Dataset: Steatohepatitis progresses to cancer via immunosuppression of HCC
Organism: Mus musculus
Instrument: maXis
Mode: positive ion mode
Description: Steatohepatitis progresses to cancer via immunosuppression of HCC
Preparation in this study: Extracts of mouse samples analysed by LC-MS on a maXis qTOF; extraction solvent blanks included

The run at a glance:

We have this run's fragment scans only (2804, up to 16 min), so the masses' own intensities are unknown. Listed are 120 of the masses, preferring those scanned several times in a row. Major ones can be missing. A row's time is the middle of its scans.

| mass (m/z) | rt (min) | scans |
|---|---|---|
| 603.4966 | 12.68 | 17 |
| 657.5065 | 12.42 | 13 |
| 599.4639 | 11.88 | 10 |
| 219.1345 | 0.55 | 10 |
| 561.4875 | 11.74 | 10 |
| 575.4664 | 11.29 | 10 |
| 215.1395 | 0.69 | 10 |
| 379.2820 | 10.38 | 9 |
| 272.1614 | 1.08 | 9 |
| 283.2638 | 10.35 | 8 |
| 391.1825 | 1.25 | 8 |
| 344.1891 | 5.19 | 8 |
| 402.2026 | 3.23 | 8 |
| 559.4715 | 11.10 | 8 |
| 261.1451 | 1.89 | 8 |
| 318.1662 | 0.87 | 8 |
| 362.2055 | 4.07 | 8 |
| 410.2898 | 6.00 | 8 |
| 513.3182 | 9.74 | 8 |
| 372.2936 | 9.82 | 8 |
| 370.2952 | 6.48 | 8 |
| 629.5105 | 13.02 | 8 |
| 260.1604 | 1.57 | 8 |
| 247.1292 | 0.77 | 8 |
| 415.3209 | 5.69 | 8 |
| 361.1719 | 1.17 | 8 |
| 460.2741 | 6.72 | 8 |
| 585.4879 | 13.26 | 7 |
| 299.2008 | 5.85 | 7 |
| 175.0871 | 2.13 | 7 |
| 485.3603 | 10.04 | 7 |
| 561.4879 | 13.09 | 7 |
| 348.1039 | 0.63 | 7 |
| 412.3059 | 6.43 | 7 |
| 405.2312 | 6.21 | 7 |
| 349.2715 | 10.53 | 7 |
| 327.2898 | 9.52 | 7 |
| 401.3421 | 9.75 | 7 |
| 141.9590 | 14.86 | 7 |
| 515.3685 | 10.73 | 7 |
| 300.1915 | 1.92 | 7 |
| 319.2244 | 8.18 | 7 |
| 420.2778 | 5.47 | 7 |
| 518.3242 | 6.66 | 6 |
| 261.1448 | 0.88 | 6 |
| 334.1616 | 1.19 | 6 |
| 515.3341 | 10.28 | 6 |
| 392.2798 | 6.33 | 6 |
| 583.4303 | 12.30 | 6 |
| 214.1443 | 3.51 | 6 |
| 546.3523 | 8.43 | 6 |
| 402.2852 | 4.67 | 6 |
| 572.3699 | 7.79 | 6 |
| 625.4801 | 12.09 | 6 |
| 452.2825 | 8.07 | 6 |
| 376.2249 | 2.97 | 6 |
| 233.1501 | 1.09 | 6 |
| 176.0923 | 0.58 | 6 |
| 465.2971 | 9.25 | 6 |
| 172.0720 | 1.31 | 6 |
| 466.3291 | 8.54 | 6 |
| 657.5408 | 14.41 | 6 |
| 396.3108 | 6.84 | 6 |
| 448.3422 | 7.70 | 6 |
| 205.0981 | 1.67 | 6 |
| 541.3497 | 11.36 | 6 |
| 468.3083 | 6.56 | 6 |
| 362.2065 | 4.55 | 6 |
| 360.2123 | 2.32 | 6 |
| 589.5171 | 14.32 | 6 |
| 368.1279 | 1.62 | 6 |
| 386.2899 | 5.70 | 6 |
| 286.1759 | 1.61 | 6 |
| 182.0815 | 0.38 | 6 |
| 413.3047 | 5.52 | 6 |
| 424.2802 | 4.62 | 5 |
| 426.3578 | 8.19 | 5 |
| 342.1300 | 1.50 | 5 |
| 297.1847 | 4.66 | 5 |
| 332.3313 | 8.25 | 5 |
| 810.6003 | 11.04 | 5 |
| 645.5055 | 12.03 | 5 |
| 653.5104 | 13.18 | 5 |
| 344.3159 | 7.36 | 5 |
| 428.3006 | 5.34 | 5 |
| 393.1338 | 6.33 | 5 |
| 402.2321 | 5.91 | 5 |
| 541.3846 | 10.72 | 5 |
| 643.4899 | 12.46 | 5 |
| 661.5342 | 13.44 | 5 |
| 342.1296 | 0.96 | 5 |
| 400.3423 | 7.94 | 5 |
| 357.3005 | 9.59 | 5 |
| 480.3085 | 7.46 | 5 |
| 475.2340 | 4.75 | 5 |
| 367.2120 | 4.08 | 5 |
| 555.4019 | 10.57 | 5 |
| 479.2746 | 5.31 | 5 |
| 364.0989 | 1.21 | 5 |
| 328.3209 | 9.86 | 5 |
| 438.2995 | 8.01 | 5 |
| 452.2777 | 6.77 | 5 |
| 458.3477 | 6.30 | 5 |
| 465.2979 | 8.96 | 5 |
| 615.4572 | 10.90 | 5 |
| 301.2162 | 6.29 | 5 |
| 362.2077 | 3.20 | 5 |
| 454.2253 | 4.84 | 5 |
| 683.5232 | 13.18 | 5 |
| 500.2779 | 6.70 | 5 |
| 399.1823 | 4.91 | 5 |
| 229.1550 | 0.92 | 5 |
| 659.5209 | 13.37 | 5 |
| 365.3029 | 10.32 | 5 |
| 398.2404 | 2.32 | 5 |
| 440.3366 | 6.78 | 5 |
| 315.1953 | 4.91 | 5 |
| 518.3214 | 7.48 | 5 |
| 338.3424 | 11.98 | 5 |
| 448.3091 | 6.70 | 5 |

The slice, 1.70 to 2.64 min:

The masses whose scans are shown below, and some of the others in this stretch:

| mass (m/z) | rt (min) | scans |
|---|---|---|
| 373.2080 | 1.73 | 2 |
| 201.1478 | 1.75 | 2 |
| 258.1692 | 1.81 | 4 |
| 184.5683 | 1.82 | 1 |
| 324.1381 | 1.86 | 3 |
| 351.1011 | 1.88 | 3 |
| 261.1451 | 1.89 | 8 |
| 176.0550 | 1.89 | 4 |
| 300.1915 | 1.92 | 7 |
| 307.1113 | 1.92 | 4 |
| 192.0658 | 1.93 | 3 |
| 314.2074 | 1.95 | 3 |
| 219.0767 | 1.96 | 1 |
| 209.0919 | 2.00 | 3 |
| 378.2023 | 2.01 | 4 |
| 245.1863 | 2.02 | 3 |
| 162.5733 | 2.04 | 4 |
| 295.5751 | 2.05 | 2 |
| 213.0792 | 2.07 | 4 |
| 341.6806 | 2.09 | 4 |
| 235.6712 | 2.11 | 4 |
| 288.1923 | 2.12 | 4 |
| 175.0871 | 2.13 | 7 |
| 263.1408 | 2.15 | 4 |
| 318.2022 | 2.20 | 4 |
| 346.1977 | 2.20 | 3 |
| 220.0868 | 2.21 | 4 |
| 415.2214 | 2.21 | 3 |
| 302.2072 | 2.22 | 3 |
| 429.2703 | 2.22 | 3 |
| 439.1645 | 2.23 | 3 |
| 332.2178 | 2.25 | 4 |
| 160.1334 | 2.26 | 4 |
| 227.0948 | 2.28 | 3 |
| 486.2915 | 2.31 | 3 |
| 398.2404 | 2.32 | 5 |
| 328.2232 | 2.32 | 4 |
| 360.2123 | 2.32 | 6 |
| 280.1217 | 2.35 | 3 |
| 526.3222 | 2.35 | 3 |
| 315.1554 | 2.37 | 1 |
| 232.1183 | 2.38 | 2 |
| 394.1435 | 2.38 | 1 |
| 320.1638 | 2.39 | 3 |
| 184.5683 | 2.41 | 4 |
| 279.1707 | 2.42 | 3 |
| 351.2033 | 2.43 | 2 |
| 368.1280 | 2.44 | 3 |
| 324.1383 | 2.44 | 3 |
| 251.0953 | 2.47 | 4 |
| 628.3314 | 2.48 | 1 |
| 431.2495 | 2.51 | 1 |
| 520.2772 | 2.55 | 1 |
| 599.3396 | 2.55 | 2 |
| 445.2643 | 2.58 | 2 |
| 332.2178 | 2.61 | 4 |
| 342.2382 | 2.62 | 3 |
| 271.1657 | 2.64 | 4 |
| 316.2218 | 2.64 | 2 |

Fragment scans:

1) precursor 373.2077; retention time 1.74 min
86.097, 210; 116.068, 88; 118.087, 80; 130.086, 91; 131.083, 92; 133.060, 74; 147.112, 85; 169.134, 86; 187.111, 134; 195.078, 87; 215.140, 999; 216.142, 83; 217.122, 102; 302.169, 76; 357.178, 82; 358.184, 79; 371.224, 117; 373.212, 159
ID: Tentative composition C16H29N4O6+.
Peak formulas, by exact mass:
  86.097 = C5H12N+
  118.087 = C5H12NO2+
  130.086 = C6H12NO2+
  131.083 = C5H11N2O2+
  133.060 = C4H9N2O3+
  147.112 = C6H15N2O2+
  169.134 = C9H17N2O+
  187.111 = C11H13N3+•
  215.140 = C10H19N2O3+
  217.122 = C14H17O2+
  357.178 = C15H25N4O6+
  373.212 = precursor

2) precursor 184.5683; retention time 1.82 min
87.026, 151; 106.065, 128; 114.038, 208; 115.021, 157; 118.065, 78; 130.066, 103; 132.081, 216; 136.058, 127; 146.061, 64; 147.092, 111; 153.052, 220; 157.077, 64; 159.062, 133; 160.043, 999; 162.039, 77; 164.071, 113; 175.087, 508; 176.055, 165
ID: No confident formula. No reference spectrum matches.

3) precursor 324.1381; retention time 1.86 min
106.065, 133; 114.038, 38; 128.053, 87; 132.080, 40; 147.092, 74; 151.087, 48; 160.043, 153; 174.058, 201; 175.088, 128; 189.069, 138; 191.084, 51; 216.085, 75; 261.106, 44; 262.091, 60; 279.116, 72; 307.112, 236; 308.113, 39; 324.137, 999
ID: Tentatively CC1(C)SC(CNC(=O)C(N)c2ccccc2)NC1C(=O)O (C15H21N3O3S, [M+H]+). Class: Carboxylic acids and derivatives.
Peak formulas, by exact mass:
  106.065 = C7H8N+
  114.038 = C5H8NS+
  128.053 = C6H10NS+
  132.080 = C9H10N+
  147.092 = C9H11N2+
  151.087 = C8H11N2O+
  160.043 = C6H10NO2S+
  174.058 = C7H12NO2S+
  189.069 = C7H13N2O2S+
  191.084 = C7H15N2O2S+
  216.085 = C13H14NS+
  261.106 = C14H17N2OS+
  262.091 = C14H16NO2S+
  279.116 = C14H19N2O2S+
  307.112 = C15H19N2O3S+
  324.137 = precursor
Possible structures for C15H21N3O3S [M+H]+ (probability):
  CC1(C)SC(CNC(=O)C(N)c2ccccc2)NC1C(=O)O, p=0.70
  other, p=0.30

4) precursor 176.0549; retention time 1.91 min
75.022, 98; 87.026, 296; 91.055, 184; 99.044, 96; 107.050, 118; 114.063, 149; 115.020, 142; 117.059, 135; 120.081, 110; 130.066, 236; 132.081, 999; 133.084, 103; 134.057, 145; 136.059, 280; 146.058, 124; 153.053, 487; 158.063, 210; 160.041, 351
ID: No confident formula. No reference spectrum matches.

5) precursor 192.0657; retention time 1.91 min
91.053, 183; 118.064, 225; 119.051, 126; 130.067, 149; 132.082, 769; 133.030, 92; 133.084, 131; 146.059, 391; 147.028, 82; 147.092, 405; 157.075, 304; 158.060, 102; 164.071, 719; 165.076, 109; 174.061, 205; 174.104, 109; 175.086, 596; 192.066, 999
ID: Tentative composition C10H10NO3+. This scan alone may not settle the call.

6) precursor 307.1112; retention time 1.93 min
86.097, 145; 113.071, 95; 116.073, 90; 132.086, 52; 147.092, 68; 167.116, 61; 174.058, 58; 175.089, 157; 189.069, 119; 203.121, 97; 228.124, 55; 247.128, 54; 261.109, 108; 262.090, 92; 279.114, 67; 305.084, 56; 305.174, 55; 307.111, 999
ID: Appears at about the same time as scan 3, and the two masses fit one molecule, C15H21N3O3S, as [M+H]+ there and [M+H-NH3]+ here. That would make the ion C15H19N2O3S+.

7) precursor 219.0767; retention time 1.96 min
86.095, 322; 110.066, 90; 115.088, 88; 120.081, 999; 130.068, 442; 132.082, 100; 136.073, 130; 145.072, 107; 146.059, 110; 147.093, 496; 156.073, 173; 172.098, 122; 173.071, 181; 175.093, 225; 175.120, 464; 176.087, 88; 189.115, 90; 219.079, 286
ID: Tentative composition C11H11N2O3+.

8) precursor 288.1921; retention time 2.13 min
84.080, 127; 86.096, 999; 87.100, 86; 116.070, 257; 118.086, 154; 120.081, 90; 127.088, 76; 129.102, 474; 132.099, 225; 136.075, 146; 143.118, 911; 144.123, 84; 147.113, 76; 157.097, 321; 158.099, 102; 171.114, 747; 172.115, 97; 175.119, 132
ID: Likely formula C13H25N3O4 ([M+H]+, ion C13H26N3O4+).
Peak formulas, by exact mass:
  84.080 = C5H10N+
  86.096 = C5H12N+
  116.070 = C5H10NO2+
  118.086 = C5H12NO2+
  120.081 = C8H10N+
  129.102 = C6H13N2O+
  136.075 = C8H10NO+
  143.118 = C7H15N2O+
  147.113 = C6H15N2O2+
  157.097 = C7H13N2O2+
Possible structures for C13H25N3O4 [M+H]+ (probability):
  Gly-Ile-Val, CCC(C)C(NC(=O)CN)C(=O)NC(C(=O)O)C(C)C, p=0.17
  Gly-Leu-Val, CC(C)CC(NC(=O)CN)C(=O)NC(C(=O)O)C(C)C, p=0.09
  Gly-Val-Ile, CCC(C)C(NC(=O)C(NC(=O)CN)C(C)C)C(=O)O, p=0.03
  other, p=0.71

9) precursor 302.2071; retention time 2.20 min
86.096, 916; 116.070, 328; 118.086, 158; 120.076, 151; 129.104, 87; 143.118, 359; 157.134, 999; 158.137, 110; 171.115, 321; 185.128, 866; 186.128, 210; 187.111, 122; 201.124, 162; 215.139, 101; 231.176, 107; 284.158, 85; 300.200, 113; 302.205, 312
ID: Likely formula C14H27N3O4 ([M+H]+, ion C14H28N3O4+).
Peak formulas, by exact mass:
  86.096 = C5H12N+
  116.070 = C5H10NO2+
  118.086 = C5H12NO2+
  120.076 = C3H10N3O2+
  143.118 = C7H15N2O+
  157.134 = C8H17N2O+
  185.128 = C9H17N2O2+
  186.128 = C13H16N+
  187.111 = C13H15O+
  201.124 = C9H17N2O3+
  215.139 = C10H19N2O3+
  302.205 = precursor
Possible structures for C14H27N3O4 [M+H]+ (probability):
  Ala-Leu-Val, CC(C)CC(NC(=O)C(C)N)C(=O)NC(C(=O)O)C(C)C, p=0.17
  Ala-Ile-Val, CCC(C)C(NC(=O)C(C)N)C(=O)NC(C(=O)O)C(C)C, p=0.09
  Ala-Val-Leu, CC(C)CC(NC(=O)C(NC(=O)C(C)N)C(C)C)C(=O)O, p=0.03
  other, p=0.71

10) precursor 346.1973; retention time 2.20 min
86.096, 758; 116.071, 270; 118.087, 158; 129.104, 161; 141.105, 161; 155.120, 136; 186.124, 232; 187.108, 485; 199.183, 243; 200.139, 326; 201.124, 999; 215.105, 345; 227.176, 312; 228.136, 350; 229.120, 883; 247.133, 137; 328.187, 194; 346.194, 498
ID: Likely formula C15H27N3O6 ([M+H]+, ion C15H28N3O6+).
Peak formulas, by exact mass:
  86.096 = C5H12N+
  116.071 = C5H10NO2+
  118.087 = C5H12NO2+
  186.124 = C8H16N3O2+
  187.108 = C8H15N2O3+
  200.139 = C9H18N3O2+
  201.124 = C9H17N2O3+
  215.105 = C12H13N3O+•
  227.176 = C12H23N2O2+
  229.120 = C13H15N3O+•
  328.187 = C15H26N3O5+
  346.194 = precursor

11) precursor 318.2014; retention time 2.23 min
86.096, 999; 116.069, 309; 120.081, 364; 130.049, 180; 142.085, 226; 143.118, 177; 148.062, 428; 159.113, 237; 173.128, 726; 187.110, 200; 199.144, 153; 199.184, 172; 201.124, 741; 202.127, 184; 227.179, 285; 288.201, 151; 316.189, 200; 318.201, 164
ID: Likely formula C14H27N3O5 ([M+H]+, ion C14H28N3O5+).
Peak formulas, by exact mass:
  86.096 = C5H12N+
  120.081 = C8H10N+
  130.049 = C5H8NO3+
  143.118 = C7H15N2O+
  159.113 = C7H15N2O2+
  173.128 = C8H17N2O2+
  187.110 = C11H13N3+•
  199.144 = C10H19N2O2+
  201.124 = C9H17N2O3+
  318.201 = precursor

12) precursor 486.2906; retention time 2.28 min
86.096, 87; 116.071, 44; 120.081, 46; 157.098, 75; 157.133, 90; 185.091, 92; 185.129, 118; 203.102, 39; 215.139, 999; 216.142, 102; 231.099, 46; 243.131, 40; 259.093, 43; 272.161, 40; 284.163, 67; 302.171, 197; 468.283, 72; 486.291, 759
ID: Likely formula C22H39N5O7 ([M+H]+, ion C22H40N5O7+). Class: Polypeptides.
Peak formulas, by exact mass:
  86.096 = C5H12N+
  116.071 = C5H10NO2+
  120.081 = C8H10N+
  157.098 = C7H13N2O2+
  157.133 = C8H17N2O+
  185.091 = C8H13N2O3+
  185.129 = C9H17N2O2+
  215.139 = C10H19N2O3+
  243.131 = C6H19N4O6+
  259.093 = C10H15N2O6+
  272.161 = C12H22N3O4+
  302.171 = C13H24N3O5+
  468.283 = C22H38N5O6+
  486.291 = precursor
Possible structures for C22H39N5O7 [M+H]+ (probability):
  CC(C)CC(N)C(=O)NC(C)C(=O)NC(CO)C(=O)N1CCCC1C(=O)NC(C(=O)O)C(C)C (in silico), p=0.09
  CC(C)CC(NC(=O)C(C)N)C(=O)NC(CO)C(=O)N1CCCC1C(=O)NC(C(=O)O)C(C)C (in silico), p=0.03
  other, p=0.88

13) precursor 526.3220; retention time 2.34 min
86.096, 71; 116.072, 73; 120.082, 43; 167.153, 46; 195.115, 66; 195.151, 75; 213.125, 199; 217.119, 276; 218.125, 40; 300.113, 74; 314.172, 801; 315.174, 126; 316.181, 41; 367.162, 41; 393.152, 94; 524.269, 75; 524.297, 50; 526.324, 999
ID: Likely formula C25H43N5O7 ([M+H]+, ion C25H44N5O7+). Class: Polypeptides.
Peak formulas, by exact mass:
  86.096 = C5H12N+
  213.125 = C10H17N2O3+
  217.119 = C9H17N2O4+
  314.172 = C14H24N3O5+
  316.181 = C9H26N5O7+
  367.162 = C16H23N4O6+
  526.324 = precursor
Possible structures for C25H43N5O7 [M+H]+ (probability):
  CCC(C)C(NC(=O)C(N)C(C)C)C(=O)N1CCCC1C(=O)N1CCCC1C(=O)NC(C(=O)O)C(C)O (in silico), p=0.10
  CC(C)CC(NC(=O)C(N)C(C)C)C(=O)N1CCCC1C(=O)N1CCCC1C(=O)NC(C(=O)O)C(C)O (in silico), p=0.07
  other, p=0.83

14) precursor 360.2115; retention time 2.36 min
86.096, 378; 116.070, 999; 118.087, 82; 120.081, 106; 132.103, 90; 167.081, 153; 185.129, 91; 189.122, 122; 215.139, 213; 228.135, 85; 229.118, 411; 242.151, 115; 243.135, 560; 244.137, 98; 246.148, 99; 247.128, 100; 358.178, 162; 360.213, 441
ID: Likely formula C16H29N3O6 ([M+H]+, ion C16H30N3O6+).
Peak formulas, by exact mass:
  86.096 = C5H12N+
  116.070 = C5H10NO2+
  118.087 = C5H12NO2+
  120.081 = C8H10N+
  132.103 = C6H14NO2+
  167.081 = C8H11N2O2+
  185.129 = C9H17N2O2+
  215.139 = C10H19N2O3+
  228.135 = C10H18N3O3+
  229.118 = C10H17N2O4+
  242.151 = C11H20N3O3+
  243.135 = C11H19N2O4+
  247.128 = C10H19N2O5+
  360.213 = precursor

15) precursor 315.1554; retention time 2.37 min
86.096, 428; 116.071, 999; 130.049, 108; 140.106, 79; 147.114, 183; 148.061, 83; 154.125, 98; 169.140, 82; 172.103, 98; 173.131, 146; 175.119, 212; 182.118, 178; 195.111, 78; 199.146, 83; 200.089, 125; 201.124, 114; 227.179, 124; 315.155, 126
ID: Ion formula C14H23N2O6+; adduct and structure open.
Peak formulas, by exact mass:
  86.096 = C5H12N+
  116.071 = C5H10NO2+
  130.049 = C5H8NO3+
  148.061 = C5H10NO4+
  182.118 = C10H16NO2+
  201.124 = C9H17N2O3+
  315.155 = precursor

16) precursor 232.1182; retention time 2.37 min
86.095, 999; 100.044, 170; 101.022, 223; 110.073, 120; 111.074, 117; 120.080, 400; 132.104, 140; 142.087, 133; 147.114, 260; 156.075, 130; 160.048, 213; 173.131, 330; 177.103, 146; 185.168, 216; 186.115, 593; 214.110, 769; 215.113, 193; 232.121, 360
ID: Likely formula C10H17NO5 ([M+H]+, ion C10H18NO5+).

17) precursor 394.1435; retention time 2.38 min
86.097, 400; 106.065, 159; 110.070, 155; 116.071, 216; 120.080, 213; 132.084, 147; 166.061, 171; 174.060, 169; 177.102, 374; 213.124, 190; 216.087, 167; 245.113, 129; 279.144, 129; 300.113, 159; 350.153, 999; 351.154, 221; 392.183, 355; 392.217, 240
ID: Losses from the precursor: CO2 to 350.153. Small ions: 116.071 C5H10NO2+, 106.065 C7H8N+, 86.097 C5H12N+. No confident formula. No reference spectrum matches.

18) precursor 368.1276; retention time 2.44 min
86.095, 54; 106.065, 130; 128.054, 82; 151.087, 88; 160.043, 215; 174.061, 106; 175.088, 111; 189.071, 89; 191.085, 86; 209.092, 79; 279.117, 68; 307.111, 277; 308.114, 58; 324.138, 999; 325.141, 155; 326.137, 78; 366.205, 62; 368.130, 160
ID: Likely formula C16H21N3O5S ([M+H]+, ion C16H22N3O5S+). Class: Carboxylic acids and derivatives.
Peak formulas, by exact mass:
  106.065 = C7H8N+
  151.087 = C8H11N2O+
  160.043 = C6H10NO2S+
  189.071 = C15H9+
  209.092 = C10H13N2O3+
  279.117 = C14H19N2O2S+
  307.111 = C15H19N2O3S+
  324.138 = C15H22N3O3S+
  368.130 = precursor
Possible structures for C16H21N3O5S [M+H]+ (probability):
  CC1(C)SC(C(NC(=O)C(N)c2ccccc2)C(=O)O)NC1C(=O)O, p=0.51
  other, p=0.49

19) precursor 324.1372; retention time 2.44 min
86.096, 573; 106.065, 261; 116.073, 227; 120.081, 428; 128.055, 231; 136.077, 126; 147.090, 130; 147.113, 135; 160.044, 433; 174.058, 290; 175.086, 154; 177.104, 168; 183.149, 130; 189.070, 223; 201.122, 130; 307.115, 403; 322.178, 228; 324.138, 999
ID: [M+H]+ of C15H21N3O3S, probably CC1(C)SC(CNC(=O)C(N)c2ccccc2)NC1C(=O)O. Class: Carboxylic acids and derivatives.
Peak formulas, by exact mass:
  86.096 = C5H12N+
  106.065 = C7H8N+ from *C(N)c1ccccc1
  120.081 = C8H10N+
  136.077 = C8H10NO+ from *C(=O)C(N)c1ccccc1
  147.113 = C6H15N2O2+
  160.044 = C6H10NO2S+ from *C1NC(C(=O)O)C(C)(C)S1
  174.058 = C7H12NO2S+ from *CC1NC(C(=O)O)C(C)(C)S1
  183.149 = C10H19N2O+
  189.070 = C7H13N2O2S+ from *NCC1NC(C(=O)O)C(C)(C)S1
  324.138 = precursor
Possible structures for C15H21N3O3S [M+H]+ (probability):
  CC1(C)SC(CNC(=O)C(N)c2ccccc2)NC1C(=O)O, p=0.71
  other, p=0.29

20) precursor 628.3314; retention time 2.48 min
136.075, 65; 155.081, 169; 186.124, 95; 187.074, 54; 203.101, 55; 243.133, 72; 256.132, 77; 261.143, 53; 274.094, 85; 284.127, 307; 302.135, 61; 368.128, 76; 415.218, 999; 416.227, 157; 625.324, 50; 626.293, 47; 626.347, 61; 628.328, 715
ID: Likely formula C27H45N7O10 ([M+H]+, ion C27H46N7O10+).
Peak formulas, by exact mass:
  136.075 = C8H10NO+
  155.081 = C7H11N2O2+
  186.124 = C8H16N3O2+
  256.132 = C16H18NO2+
  274.094 = C12H12N5O3+
  284.127 = C13H14N7O+
  415.218 = C18H31N4O7+
  628.328 = precursor
Possible structures for C27H45N7O10 [M+H]+ (probability):
  CCC(C)C(NC(=O)C(CCC(=O)O)NC(=O)CNC(=O)C1CCCN1C(=O)C(NC(=O)C(N)CC(N)=O)C(C)C)C(=O)O (in silico), p=0.08
  CC(C)CC(NC(=O)C(CCC(=O)O)NC(=O)CNC(=O)C1CCCN1C(=O)C(NC(=O)C(N)CC(N)=O)C(C)C)C(=O)O (in silico), p=0.03
  other, p=0.89

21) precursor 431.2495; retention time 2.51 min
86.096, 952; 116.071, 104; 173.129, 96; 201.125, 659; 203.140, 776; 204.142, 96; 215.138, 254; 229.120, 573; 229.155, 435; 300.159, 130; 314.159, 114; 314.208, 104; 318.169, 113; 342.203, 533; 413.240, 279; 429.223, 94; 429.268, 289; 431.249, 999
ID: Likely formula C19H34N4O7 ([M+H]+, ion C19H35N4O7+).
Peak formulas, by exact mass:
  86.096 = C5H12N+
  116.071 = C5H10NO2+
  173.129 = C8H17N2O2+
  215.138 = C10H19N2O3+
  229.155 = C11H21N2O3+
  300.159 = C18H22NO3+
  314.159 = C15H24NO6+
  314.208 = C15H28N3O4+
  318.169 = C18H24NO4+
  342.203 = C16H28N3O5+
  413.240 = C19H33N4O6+
  431.249 = precursor

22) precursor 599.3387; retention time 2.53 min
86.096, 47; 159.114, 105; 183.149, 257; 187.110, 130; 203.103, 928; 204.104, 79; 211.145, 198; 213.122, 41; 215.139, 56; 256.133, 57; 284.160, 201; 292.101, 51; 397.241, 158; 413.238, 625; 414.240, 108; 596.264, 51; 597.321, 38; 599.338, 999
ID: Likely formula C27H46N6O9 ([M+H]+, ion C27H47N6O9+). Class: Polypeptides.
Peak formulas, by exact mass:
  86.096 = C5H12N+
  159.114 = C7H15N2O2+
  183.149 = C10H19N2O+
  187.110 = C11H13N3+•
  203.103 = C8H15N2O4+
  211.145 = C11H19N2O2+
  215.139 = C10H19N2O3+
  256.133 = C16H18NO2+
  284.160 = C13H22N3O4+
  397.241 = C14H33N6O7+
  413.238 = C19H33N4O6+
  599.338 = precursor

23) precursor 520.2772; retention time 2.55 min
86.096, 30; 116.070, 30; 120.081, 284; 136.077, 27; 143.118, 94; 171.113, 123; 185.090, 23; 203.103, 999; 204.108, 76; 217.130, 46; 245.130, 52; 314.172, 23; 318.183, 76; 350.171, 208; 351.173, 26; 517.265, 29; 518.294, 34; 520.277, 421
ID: Likely formula C25H37N5O7 ([M+H]+, ion C25H38N5O7+). Class: Polypeptides.
Peak formulas, by exact mass:
  120.081 = C8H10N+
  143.118 = C7H15N2O+
  171.113 = C8H15N2O2+
  203.103 = C8H15N2O4+
  217.130 = C8H17N4O3+
  245.130 = C14H17N2O2+
  350.171 = C17H24N3O5+
  520.277 = precursor

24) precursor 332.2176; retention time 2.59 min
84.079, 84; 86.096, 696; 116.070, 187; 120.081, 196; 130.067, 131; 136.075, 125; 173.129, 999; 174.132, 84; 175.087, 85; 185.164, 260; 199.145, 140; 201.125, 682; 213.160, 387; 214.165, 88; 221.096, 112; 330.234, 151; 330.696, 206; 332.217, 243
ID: Likely formula C15H29N3O5 ([M+H]+, ion C15H30N3O5+).
Peak formulas, by exact mass:
  86.096 = C5H12N+
  116.070 = C5H10NO2+
  120.081 = C8H10N+
  136.075 = C8H10NO+
  173.129 = C8H17N2O2+
  175.087 = C10H11N2O+
  185.164 = C10H21N2O+
  199.145 = C10H19N2O2+
  213.160 = C11H21N2O2+
  332.217 = precursor

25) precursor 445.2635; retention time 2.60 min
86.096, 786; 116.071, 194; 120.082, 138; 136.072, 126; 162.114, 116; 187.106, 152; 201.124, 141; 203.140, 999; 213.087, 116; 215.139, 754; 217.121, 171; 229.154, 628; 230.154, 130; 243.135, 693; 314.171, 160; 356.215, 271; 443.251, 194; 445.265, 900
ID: Likely formula C20H36N4O7 ([M+H]+, ion C20H37N4O7+).
Peak formulas, by exact mass:
  86.096 = C5H12N+
  116.071 = C5H10NO2+
  120.082 = C8H10N+
  136.072 = C3H10N3O3+
  162.114 = C10H14N2+•
  201.124 = C9H17N2O3+
  203.140 = C9H19N2O3+
  213.087 = C9H13N2O4+
  215.139 = C10H19N2O3+
  229.154 = C11H21N2O3+
  230.154 = C15H20NO+
  314.171 = C14H24N3O5+
  445.265 = precursor

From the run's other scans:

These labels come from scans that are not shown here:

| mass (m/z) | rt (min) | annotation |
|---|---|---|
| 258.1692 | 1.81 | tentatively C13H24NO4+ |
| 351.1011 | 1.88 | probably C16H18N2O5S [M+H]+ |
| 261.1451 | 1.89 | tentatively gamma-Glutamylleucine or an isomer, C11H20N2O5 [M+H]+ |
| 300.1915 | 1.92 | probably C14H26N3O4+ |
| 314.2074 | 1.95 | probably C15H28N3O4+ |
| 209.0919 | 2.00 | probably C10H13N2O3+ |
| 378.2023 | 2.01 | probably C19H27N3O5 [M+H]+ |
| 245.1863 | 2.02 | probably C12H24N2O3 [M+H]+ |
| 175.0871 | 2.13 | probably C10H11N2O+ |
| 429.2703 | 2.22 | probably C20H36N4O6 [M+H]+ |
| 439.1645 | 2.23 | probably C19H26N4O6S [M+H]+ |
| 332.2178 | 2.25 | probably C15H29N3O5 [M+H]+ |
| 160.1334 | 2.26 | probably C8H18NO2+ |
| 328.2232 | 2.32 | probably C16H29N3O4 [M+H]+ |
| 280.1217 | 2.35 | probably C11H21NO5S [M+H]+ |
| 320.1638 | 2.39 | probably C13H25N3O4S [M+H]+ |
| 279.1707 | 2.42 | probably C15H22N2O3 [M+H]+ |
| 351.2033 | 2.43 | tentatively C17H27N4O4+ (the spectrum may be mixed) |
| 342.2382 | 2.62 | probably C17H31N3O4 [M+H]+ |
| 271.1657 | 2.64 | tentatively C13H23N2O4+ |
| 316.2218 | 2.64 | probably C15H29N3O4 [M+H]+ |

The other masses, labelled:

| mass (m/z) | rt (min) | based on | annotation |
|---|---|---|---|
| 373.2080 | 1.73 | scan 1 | tentatively C16H29N4O6+ |
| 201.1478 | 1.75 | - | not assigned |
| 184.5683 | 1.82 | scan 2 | not assigned |
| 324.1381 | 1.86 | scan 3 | tentatively CC1(C)SC(CNC(=O)C(N)c2ccccc2)NC1C(=O)O, C15H21N3O3S [M+H]+ |
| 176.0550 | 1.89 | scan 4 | not assigned |
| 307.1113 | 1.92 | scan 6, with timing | probably [M+H-NH3]+ of the molecule that gives 324.1381 (tentatively CC1(C)SC(CNC(=O)C(N)c2ccccc2)NC1C(=O)O) |
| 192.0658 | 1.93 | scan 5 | tentatively C10H10NO3+ |
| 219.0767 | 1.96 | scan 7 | tentatively C11H11N2O3+ |
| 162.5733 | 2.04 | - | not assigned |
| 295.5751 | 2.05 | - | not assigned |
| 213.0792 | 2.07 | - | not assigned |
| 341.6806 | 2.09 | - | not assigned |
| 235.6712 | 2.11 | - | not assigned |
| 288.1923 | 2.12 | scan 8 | probably C13H25N3O4 [M+H]+ |
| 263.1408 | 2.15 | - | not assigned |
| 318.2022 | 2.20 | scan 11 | probably C14H27N3O5 [M+H]+ |
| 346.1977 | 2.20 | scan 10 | probably C15H27N3O6 [M+H]+ |
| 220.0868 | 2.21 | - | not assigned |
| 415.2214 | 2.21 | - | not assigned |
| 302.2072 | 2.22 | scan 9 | probably C14H27N3O4 [M+H]+ |
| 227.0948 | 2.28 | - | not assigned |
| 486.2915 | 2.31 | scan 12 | probably C22H39N5O7 [M+H]+ |
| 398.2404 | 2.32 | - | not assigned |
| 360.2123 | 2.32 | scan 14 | probably C16H29N3O6 [M+H]+ |
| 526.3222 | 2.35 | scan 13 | probably C25H43N5O7 [M+H]+ |
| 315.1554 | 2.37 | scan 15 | C14H23N2O6+ |
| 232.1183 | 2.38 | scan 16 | probably C10H17NO5 [M+H]+ |
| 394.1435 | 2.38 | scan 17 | not assigned |
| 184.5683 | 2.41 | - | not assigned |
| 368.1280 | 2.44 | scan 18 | probably C16H21N3O5S [M+H]+ |
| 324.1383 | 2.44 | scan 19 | likely CC1(C)SC(CNC(=O)C(N)c2ccccc2)NC1C(=O)O, C15H21N3O3S [M+H]+ |
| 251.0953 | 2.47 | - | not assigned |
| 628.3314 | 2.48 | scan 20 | probably C27H45N7O10 [M+H]+ |
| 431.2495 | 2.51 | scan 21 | probably C19H34N4O7 [M+H]+ |
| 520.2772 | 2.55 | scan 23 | probably C25H37N5O7 [M+H]+ |
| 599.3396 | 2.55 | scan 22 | probably C27H46N6O9 [M+H]+ |
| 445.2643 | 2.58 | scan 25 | probably C20H36N4O7 [M+H]+ |
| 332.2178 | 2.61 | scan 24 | probably C15H29N3O5 [M+H]+ |

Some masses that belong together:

- At 1.86 min, 2 masses probably come from one molecule, tentatively CC1(C)SC(CNC(=O)C(N)c2ccccc2)NC1C(=O)O (C15H21N3O3S): 324.1381 [M+H]+ and 307.1113 [M+H-NH3]+.